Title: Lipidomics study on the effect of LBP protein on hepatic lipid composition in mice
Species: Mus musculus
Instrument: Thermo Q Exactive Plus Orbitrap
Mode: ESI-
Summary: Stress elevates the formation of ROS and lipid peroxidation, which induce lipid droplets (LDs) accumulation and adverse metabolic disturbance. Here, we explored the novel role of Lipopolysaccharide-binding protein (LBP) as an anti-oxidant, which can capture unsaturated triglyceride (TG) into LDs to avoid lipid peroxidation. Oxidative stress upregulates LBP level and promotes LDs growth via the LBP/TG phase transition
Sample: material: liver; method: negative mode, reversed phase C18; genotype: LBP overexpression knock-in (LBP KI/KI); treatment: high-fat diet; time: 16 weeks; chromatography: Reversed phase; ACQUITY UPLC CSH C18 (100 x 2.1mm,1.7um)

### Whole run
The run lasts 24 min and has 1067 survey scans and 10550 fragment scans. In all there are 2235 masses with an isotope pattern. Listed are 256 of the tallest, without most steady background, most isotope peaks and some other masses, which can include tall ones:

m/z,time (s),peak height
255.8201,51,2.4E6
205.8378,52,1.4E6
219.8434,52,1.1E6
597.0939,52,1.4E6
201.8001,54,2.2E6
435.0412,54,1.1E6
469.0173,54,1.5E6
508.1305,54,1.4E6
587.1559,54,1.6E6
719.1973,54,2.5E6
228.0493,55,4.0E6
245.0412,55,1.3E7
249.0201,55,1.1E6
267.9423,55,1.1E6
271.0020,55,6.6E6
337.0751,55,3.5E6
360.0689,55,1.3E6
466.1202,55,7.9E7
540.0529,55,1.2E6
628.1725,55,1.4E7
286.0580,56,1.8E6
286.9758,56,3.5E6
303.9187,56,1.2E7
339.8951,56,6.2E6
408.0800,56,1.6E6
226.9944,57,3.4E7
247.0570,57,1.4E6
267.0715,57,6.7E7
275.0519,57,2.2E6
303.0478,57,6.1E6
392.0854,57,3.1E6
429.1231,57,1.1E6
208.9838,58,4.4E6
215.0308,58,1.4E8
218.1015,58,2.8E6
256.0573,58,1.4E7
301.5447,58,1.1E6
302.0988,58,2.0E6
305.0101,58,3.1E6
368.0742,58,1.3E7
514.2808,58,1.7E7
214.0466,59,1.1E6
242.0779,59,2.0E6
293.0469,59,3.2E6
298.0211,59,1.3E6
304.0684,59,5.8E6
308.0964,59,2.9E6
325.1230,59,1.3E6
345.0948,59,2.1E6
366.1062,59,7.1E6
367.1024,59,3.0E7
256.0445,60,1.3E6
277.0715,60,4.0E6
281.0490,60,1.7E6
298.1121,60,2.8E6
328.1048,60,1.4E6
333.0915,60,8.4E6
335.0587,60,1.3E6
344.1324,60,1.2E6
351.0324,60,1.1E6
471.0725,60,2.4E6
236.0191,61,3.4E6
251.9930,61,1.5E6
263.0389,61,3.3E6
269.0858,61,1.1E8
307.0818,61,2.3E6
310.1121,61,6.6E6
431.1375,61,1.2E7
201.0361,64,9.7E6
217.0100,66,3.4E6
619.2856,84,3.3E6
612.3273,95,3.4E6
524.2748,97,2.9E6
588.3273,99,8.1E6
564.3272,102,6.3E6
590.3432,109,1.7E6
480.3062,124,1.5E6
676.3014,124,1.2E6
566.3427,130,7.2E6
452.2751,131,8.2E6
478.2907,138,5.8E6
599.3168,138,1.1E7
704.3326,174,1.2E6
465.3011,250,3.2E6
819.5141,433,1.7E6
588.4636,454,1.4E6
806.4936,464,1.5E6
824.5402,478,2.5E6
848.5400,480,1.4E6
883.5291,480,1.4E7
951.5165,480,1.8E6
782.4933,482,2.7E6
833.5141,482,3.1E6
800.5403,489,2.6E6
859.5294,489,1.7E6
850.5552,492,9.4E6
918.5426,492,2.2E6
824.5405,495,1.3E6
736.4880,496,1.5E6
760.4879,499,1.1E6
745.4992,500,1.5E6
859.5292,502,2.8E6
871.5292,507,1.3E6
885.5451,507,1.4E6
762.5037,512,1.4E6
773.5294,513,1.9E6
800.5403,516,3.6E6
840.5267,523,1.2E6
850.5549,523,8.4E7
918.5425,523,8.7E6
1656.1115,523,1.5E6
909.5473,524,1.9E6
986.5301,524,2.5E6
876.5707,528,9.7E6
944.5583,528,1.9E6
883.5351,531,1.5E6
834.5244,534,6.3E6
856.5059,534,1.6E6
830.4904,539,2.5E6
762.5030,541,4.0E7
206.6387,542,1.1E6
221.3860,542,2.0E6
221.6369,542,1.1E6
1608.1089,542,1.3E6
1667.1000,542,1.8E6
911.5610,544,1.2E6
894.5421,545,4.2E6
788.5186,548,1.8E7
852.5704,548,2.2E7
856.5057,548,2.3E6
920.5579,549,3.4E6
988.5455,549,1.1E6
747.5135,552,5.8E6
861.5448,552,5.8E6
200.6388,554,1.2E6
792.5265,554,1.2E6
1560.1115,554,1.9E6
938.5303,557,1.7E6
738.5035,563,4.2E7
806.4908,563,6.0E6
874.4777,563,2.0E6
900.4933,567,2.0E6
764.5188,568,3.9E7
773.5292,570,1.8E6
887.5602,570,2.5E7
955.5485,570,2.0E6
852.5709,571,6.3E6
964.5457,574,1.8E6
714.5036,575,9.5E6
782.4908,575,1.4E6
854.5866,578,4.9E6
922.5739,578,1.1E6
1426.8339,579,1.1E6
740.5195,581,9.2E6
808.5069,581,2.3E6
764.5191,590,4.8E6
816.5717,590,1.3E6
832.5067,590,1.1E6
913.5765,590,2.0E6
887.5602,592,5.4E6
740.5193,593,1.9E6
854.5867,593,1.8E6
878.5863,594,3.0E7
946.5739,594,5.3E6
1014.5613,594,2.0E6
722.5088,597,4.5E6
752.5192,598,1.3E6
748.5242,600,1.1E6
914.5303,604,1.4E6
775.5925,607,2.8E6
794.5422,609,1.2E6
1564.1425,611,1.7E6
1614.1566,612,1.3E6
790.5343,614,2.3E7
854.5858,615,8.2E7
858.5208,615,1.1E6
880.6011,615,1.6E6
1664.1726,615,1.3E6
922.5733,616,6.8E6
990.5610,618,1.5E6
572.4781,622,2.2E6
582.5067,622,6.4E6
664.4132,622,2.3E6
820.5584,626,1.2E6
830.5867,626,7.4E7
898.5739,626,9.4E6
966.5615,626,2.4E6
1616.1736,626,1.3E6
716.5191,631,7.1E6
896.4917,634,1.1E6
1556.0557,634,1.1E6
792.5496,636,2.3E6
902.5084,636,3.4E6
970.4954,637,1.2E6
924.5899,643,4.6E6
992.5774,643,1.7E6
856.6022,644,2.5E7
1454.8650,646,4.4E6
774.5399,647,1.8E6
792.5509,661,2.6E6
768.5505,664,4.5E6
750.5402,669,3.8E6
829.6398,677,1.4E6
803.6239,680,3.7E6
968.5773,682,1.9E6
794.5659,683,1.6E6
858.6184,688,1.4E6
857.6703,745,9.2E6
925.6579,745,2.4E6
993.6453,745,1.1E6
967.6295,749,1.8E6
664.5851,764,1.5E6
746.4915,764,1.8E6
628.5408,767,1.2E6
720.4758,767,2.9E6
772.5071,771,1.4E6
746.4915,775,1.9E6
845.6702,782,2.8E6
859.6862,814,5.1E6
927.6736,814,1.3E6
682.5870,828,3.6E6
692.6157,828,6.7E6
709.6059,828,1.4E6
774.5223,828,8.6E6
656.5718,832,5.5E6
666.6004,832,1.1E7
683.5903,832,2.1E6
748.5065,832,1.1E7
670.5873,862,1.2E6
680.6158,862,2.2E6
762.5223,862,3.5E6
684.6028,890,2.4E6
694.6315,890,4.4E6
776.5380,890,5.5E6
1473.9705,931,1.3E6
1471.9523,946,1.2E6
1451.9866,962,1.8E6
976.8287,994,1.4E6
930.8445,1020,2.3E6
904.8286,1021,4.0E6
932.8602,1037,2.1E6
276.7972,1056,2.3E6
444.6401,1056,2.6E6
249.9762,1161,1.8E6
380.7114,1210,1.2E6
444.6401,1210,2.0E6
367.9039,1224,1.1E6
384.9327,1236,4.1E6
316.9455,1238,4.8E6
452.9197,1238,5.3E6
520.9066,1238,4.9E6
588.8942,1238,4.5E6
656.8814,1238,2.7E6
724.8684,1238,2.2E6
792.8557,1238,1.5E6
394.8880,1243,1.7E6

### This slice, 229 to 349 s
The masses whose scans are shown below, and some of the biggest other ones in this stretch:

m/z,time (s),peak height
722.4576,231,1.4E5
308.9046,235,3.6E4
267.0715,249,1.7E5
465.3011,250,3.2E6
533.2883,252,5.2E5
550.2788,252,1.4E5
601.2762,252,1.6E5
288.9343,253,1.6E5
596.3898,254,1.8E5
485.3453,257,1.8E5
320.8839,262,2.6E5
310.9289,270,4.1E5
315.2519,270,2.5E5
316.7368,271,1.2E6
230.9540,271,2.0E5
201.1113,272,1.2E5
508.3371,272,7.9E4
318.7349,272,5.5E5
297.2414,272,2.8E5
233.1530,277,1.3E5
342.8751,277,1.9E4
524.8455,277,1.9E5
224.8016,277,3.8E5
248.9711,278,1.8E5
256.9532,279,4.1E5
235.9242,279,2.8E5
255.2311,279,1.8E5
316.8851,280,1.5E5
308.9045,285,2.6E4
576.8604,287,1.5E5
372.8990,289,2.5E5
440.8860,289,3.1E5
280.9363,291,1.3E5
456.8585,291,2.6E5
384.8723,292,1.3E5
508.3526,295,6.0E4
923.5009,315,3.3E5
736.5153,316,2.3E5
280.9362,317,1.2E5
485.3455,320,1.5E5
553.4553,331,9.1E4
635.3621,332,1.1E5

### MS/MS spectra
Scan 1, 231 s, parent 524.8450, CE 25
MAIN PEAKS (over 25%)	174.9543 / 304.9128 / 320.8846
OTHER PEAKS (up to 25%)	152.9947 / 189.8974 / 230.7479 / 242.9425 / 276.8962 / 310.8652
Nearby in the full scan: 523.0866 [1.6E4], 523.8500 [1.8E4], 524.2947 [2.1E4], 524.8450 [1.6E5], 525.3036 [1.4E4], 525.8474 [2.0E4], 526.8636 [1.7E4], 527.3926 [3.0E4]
Likely inorganic or metal-containing ion. (p = 0.80)

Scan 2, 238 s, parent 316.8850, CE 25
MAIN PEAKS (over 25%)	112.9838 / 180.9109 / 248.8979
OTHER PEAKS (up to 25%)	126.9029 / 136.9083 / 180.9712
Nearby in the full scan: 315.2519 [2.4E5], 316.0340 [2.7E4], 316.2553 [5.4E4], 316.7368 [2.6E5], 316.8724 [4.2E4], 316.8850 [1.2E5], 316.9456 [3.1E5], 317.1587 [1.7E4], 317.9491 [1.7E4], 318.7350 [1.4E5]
Likely inorganic or metal-containing ion. (p = 0.80) The spectrum may be mixed.

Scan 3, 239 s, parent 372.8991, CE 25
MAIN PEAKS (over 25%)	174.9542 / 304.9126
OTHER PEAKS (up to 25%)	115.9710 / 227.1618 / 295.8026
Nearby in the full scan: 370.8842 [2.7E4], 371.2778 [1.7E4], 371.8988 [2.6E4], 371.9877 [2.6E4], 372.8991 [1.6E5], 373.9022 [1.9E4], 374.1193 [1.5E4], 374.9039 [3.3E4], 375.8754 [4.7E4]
Likely inorganic or metal-containing ion. A better scan would help confirm this. (p = 0.78)

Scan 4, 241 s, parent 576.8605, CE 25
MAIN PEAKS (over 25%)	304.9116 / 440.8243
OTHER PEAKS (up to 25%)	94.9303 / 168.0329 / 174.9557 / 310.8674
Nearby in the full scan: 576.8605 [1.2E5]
Likely inorganic or metal-containing ion. (p = 0.80)

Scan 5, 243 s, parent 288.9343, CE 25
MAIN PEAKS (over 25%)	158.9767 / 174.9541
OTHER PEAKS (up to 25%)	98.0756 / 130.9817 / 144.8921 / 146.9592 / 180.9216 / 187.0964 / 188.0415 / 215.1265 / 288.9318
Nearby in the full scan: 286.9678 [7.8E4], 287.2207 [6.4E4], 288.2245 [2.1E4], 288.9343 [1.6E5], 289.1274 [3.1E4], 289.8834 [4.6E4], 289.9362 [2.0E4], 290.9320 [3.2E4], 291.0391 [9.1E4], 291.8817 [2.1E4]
Likely inorganic or metal-containing ion. (p = 0.80)

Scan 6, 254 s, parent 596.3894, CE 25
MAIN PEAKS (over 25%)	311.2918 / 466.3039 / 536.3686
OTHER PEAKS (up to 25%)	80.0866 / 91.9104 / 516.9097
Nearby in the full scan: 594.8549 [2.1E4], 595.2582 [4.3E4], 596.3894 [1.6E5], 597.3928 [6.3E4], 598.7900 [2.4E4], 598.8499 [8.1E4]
lysophosphatidylcholine; LPC 20:0; C28H58NO7P; [M+HCOO]-.
Fragment ions: 536.3686 = C27H55NO7P- (loss of C2H4O2)

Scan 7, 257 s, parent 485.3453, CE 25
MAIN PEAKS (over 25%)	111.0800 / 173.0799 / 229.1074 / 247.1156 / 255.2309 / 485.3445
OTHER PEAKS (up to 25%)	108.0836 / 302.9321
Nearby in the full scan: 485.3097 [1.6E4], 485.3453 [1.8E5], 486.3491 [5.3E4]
The ion is C27H49O7-. (p = 0.99). Likely class: Glycerolipids.
Fragment ions: 111.0800 = C7H11O-; 173.0799 = C8H13O4-; 255.2309 = C16H31O2-; 485.3445 = C27H49O7- precursor

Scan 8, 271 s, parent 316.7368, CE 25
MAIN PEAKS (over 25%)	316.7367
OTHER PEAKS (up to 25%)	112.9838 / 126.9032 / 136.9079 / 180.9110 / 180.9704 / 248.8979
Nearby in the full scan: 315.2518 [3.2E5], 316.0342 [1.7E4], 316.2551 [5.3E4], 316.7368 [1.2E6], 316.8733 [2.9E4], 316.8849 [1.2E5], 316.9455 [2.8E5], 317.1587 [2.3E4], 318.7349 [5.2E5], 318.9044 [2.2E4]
Likely inorganic or metal-containing ion. (p = 0.80)

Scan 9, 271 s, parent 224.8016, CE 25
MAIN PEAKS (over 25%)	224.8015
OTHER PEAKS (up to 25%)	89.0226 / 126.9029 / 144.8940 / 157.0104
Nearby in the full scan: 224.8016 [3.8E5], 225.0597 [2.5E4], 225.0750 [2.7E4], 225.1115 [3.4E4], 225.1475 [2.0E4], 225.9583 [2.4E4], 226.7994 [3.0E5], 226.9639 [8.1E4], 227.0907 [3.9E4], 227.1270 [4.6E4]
Likely inorganic or metal-containing ion. (p = 0.80)

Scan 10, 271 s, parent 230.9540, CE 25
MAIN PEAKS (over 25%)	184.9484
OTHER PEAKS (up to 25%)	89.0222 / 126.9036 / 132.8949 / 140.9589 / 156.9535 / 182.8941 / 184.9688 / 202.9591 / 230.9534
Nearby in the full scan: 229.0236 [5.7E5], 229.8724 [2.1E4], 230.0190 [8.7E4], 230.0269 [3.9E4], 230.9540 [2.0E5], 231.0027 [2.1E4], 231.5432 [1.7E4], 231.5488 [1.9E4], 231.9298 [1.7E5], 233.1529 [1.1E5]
Likely inorganic or metal-containing ion. (p = 0.80)

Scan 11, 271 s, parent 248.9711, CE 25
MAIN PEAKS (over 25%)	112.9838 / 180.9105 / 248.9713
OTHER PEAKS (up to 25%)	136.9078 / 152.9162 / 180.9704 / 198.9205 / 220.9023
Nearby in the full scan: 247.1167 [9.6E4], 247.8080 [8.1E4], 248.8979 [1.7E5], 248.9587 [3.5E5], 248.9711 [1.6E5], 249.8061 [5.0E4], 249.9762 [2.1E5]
Likely inorganic or metal-containing ion. A better scan would help confirm this. (p = 0.78) The spectrum may be mixed.

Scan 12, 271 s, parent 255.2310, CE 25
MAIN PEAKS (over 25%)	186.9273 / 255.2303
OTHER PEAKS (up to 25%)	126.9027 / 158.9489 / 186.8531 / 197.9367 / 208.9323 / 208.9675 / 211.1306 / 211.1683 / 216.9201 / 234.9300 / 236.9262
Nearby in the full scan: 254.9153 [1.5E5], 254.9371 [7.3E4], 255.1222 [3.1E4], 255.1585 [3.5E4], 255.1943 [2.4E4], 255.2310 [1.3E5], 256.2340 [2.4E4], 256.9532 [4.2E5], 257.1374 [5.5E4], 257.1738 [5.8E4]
Likely inorganic or metal-containing ion. (p = 0.80) The spectrum may be mixed.

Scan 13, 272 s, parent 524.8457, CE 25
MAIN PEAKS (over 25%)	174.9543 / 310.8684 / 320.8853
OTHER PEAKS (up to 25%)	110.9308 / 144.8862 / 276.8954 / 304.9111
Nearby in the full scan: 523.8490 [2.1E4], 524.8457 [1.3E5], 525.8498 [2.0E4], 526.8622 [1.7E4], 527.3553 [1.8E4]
Likely inorganic or metal-containing ion. (p = 0.80)

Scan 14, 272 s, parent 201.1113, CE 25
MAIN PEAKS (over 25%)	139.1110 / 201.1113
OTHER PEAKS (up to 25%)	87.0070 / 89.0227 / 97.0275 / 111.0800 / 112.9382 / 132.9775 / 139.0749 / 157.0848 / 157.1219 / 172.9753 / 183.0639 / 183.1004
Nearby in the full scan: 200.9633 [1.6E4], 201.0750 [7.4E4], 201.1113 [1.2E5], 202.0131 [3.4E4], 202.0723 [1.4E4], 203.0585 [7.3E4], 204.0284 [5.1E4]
Tentative composition C10H17O4-.

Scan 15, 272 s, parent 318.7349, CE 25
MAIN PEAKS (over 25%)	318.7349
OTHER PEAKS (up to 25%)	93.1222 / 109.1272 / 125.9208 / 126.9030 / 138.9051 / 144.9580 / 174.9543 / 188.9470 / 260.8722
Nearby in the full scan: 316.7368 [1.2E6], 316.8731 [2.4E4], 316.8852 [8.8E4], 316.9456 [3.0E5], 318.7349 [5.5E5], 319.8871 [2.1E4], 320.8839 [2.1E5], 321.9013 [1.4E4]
Likely inorganic or metal-containing ion. (p = 0.80)

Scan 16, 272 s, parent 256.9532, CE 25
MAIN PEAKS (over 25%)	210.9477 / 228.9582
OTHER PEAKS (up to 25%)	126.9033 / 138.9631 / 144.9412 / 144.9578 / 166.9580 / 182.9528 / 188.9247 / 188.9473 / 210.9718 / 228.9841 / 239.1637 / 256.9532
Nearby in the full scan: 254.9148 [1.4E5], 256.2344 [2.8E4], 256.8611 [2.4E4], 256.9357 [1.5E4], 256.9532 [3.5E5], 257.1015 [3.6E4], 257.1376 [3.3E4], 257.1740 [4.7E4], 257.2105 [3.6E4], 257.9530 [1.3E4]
Likely inorganic or metal-containing ion. (p = 0.80)

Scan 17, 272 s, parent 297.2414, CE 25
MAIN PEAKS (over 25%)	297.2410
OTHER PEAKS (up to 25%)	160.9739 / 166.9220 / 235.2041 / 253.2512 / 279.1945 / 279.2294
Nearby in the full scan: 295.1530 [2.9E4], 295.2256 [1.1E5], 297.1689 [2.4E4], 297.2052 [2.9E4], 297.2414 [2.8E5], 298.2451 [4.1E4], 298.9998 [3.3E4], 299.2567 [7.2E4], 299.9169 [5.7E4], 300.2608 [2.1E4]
Tentative composition C18H33O3-. A better scan would help confirm this.

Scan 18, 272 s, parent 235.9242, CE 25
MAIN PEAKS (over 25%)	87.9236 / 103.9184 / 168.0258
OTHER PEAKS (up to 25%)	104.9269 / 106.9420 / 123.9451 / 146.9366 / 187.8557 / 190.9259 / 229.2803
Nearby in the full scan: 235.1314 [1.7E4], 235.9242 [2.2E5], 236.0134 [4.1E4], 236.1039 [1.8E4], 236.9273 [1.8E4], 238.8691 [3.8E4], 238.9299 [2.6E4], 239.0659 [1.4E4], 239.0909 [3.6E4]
Likely inorganic or metal-containing ion. (p = 0.80)

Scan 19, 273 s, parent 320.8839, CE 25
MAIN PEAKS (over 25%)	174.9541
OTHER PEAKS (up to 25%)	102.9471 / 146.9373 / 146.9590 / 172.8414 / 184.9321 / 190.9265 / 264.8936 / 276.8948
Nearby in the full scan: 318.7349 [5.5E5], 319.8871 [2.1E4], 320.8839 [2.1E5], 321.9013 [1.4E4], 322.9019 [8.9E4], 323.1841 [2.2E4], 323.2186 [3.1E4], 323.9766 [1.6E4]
Likely inorganic or metal-containing ion. (p = 0.80)

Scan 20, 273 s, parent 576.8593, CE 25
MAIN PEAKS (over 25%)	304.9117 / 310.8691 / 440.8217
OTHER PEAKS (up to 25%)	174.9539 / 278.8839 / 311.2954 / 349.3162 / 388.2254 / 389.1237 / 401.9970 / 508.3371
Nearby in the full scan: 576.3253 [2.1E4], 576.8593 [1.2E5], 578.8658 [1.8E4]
Likely inorganic or metal-containing ion. (p = 0.80)

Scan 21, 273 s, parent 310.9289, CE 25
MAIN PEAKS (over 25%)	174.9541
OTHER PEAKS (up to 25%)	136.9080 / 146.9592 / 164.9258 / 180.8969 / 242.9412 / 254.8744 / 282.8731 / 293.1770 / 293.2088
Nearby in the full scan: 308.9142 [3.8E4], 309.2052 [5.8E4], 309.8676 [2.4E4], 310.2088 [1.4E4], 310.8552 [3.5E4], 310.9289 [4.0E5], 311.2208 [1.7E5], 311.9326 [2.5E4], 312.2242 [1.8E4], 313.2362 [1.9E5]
Likely inorganic or metal-containing ion. (p = 0.80)

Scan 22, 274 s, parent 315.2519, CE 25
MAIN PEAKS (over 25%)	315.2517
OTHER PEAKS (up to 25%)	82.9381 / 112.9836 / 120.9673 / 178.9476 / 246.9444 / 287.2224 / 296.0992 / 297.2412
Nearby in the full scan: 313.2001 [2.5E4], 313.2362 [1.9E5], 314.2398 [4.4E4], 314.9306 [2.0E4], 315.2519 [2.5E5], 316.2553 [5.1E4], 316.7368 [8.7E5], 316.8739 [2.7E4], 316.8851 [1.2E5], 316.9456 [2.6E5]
The ion is C18H35O4-. A better scan would help confirm this.

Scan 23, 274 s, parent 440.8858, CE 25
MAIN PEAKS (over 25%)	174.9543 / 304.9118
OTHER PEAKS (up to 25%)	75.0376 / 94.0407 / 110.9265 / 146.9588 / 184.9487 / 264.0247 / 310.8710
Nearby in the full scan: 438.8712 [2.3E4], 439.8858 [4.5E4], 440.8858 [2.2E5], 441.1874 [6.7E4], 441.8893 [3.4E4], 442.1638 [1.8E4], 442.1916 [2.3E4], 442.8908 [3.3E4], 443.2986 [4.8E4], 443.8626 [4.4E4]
Likely inorganic or metal-containing ion. A better scan would help confirm this. (p = 0.78)

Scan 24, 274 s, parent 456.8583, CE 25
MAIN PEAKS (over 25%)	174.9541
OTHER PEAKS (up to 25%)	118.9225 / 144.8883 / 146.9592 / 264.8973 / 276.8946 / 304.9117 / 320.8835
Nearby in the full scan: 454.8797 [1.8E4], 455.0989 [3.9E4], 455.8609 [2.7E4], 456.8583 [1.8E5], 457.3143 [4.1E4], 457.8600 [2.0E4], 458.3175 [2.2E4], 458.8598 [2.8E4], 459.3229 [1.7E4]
Likely inorganic or metal-containing ion. (p = 0.80)

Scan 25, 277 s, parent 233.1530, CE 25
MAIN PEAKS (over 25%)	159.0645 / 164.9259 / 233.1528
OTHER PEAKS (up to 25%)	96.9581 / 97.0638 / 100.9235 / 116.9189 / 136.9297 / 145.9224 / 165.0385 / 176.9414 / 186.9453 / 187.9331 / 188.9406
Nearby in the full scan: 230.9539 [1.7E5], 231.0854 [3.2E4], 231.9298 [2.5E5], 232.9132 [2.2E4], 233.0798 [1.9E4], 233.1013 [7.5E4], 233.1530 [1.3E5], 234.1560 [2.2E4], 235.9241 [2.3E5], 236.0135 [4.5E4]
Tentative composition C15H21O2-. Another ion of the same compound would help confirm this.

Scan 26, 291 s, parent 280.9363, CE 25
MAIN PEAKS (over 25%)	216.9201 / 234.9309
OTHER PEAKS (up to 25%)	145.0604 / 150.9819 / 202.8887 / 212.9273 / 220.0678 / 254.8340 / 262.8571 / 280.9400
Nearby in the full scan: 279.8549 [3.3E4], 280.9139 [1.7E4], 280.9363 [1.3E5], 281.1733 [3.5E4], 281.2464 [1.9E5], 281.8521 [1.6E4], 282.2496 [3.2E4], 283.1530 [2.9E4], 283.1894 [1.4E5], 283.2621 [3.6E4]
Likely inorganic or metal-containing ion. (p = 0.80) The spectrum may be mixed.

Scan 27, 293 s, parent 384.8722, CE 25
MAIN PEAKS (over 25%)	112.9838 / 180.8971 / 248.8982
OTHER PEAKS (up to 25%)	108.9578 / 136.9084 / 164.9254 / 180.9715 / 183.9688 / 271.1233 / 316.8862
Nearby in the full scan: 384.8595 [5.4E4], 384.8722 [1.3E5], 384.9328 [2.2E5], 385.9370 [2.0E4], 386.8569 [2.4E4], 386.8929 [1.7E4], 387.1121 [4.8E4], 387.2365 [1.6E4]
Likely inorganic or metal-containing ion. (p = 0.80) The spectrum may be mixed.

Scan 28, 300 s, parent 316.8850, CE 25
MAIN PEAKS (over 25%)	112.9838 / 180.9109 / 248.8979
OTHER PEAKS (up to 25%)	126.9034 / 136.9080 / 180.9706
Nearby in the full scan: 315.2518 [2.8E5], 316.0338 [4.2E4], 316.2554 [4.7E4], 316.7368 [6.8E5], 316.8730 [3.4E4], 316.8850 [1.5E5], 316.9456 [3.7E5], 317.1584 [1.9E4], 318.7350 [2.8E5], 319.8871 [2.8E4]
Likely inorganic or metal-containing ion. (p = 0.80) The spectrum may be mixed.

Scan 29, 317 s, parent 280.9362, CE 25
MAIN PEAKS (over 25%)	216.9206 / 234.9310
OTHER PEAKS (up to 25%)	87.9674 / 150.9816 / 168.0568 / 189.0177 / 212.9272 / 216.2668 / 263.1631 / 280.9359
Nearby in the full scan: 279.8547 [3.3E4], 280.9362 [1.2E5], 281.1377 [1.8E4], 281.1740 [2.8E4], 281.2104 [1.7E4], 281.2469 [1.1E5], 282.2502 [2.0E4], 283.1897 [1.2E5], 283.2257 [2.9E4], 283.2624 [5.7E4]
Likely inorganic or metal-containing ion. (p = 0.80) The spectrum may be mixed.

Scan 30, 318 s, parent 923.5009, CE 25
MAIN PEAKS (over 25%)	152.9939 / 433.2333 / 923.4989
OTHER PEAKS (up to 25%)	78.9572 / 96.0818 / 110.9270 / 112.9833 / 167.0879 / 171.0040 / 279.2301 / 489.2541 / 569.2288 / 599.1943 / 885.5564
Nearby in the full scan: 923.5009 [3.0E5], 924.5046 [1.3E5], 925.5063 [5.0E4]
[M-H]- of C45H82O15P2: DLCL 36:4, CCCCCC=CC=CCCCCCCCCC(=O)OCC(O)COP(=O)(O)OCC(O)COP(=O)(O)OCC(O)COC(=O)CCCCCCCCC=CC=CCCCCC, or an isomer much like it. (p = 0.98).
Fragment ions: 152.9939 = C3H6O5P-; 279.2301 = C18H31O2-; 433.2333 = C21H38O7P-; 923.4989 = C45H81O15P2- precursor
Structure candidates for C45H82O15P2 [M-H]-, most likely first: DLCL 36:4, CCCCCC=CC=CCCCCCCCCC(=O)OCC(O)COP(=O)(O)OCC(O)COP(=O)(O)OCC(O)COC(=O)CCCCCCCCC=CC=CCCCCC (41%); other (59%)

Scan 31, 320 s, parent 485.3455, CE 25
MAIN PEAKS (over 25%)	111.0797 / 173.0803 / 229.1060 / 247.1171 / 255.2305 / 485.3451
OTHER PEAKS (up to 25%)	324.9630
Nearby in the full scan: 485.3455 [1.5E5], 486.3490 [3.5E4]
The ion is C27H49O7-. (p = 0.99).
Fragment ions: 111.0797 = C7H11O-; 173.0803 = C8H13O4-; 229.1060 = C11H17O5-; 247.1171 = C11H19O6-; 255.2305 = C16H31O2-; 485.3451 = C27H49O7- precursor

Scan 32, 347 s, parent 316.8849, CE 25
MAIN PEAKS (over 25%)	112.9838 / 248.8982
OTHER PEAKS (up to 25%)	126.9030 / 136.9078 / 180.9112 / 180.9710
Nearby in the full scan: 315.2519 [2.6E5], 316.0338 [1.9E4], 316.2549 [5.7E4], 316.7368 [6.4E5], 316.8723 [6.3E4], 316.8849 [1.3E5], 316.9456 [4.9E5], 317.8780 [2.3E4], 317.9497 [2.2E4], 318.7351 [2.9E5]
Likely inorganic or metal-containing ion. (p = 0.80) The spectrum may be mixed.

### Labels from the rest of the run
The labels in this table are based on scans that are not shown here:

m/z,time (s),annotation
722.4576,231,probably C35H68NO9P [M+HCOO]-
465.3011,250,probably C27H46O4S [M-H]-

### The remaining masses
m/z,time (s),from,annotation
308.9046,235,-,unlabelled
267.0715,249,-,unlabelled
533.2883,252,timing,probably [M-H+HCOONa]- of the molecule that gives 465.3011 (C27H46O4S)
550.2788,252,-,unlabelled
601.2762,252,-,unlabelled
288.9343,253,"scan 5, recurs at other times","probably an inorganic or metal-containing ion (perhaps background, or a peak's tail)"
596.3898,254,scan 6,"LPC 20:0, C28H58NO7P [M+HCOO]-"
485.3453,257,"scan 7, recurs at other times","C27H49O7- (perhaps background, or a peak's tail)"
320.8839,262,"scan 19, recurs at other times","probably an inorganic or metal-containing ion (perhaps background, or a peak's tail)"
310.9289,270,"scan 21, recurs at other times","probably an inorganic or metal-containing ion (perhaps background, or a peak's tail)"
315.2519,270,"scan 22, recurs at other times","probably C18H35O4- (perhaps background, or a peak's tail)"
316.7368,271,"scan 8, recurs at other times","probably an inorganic or metal-containing ion (perhaps background, or a peak's tail)"
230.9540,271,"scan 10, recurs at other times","probably an inorganic or metal-containing ion (perhaps background, or a peak's tail)"
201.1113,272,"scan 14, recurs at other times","tentatively C10H17O4- (perhaps background, or a peak's tail)"
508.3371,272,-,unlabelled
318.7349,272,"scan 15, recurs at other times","probably an inorganic or metal-containing ion (perhaps background, or a peak's tail)"
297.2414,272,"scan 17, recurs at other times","tentatively C18H33O3- (perhaps background, or a peak's tail)"
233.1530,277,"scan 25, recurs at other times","tentatively C15H21O2- (perhaps background, or a peak's tail)"
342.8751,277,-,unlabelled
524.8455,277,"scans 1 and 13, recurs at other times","probably an inorganic or metal-containing ion (perhaps background, or a peak's tail)"
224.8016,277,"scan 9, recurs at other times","probably an inorganic or metal-containing ion (perhaps background, or a peak's tail)"
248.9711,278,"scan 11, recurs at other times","probably an inorganic or metal-containing ion (perhaps background, or a peak's tail)"
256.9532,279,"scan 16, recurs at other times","probably an inorganic or metal-containing ion (perhaps background, or a peak's tail)"
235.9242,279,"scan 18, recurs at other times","probably an inorganic or metal-containing ion (perhaps background, or a peak's tail)"
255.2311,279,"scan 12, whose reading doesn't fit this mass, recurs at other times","unlabelled (perhaps background, or a peak's tail)"
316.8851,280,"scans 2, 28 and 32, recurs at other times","probably an inorganic or metal-containing ion (perhaps background, or a peak's tail)"
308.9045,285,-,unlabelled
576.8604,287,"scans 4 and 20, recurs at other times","probably an inorganic or metal-containing ion (perhaps background, or a peak's tail)"
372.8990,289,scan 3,probably an inorganic or metal-containing ion
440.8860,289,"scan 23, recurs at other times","probably an inorganic or metal-containing ion (perhaps background, or a peak's tail)"
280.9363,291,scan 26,probably an inorganic or metal-containing ion
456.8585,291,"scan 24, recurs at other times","probably an inorganic or metal-containing ion (perhaps background, or a peak's tail)"
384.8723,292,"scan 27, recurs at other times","probably an inorganic or metal-containing ion (perhaps background, or a peak's tail)"
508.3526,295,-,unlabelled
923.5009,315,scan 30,"DLCL 36:4 or an isomer, C45H82O15P2 [M-H]-"
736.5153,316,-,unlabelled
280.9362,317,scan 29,probably an inorganic or metal-containing ion
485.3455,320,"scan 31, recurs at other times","C27H49O7- (perhaps background, or a peak's tail)"
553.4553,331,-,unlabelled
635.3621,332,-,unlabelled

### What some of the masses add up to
- At 250 s, 2 masses probably come from one molecule, C27H46O4S: 465.3011 [M-H]- and 533.2883 [M-H+HCOONa]-.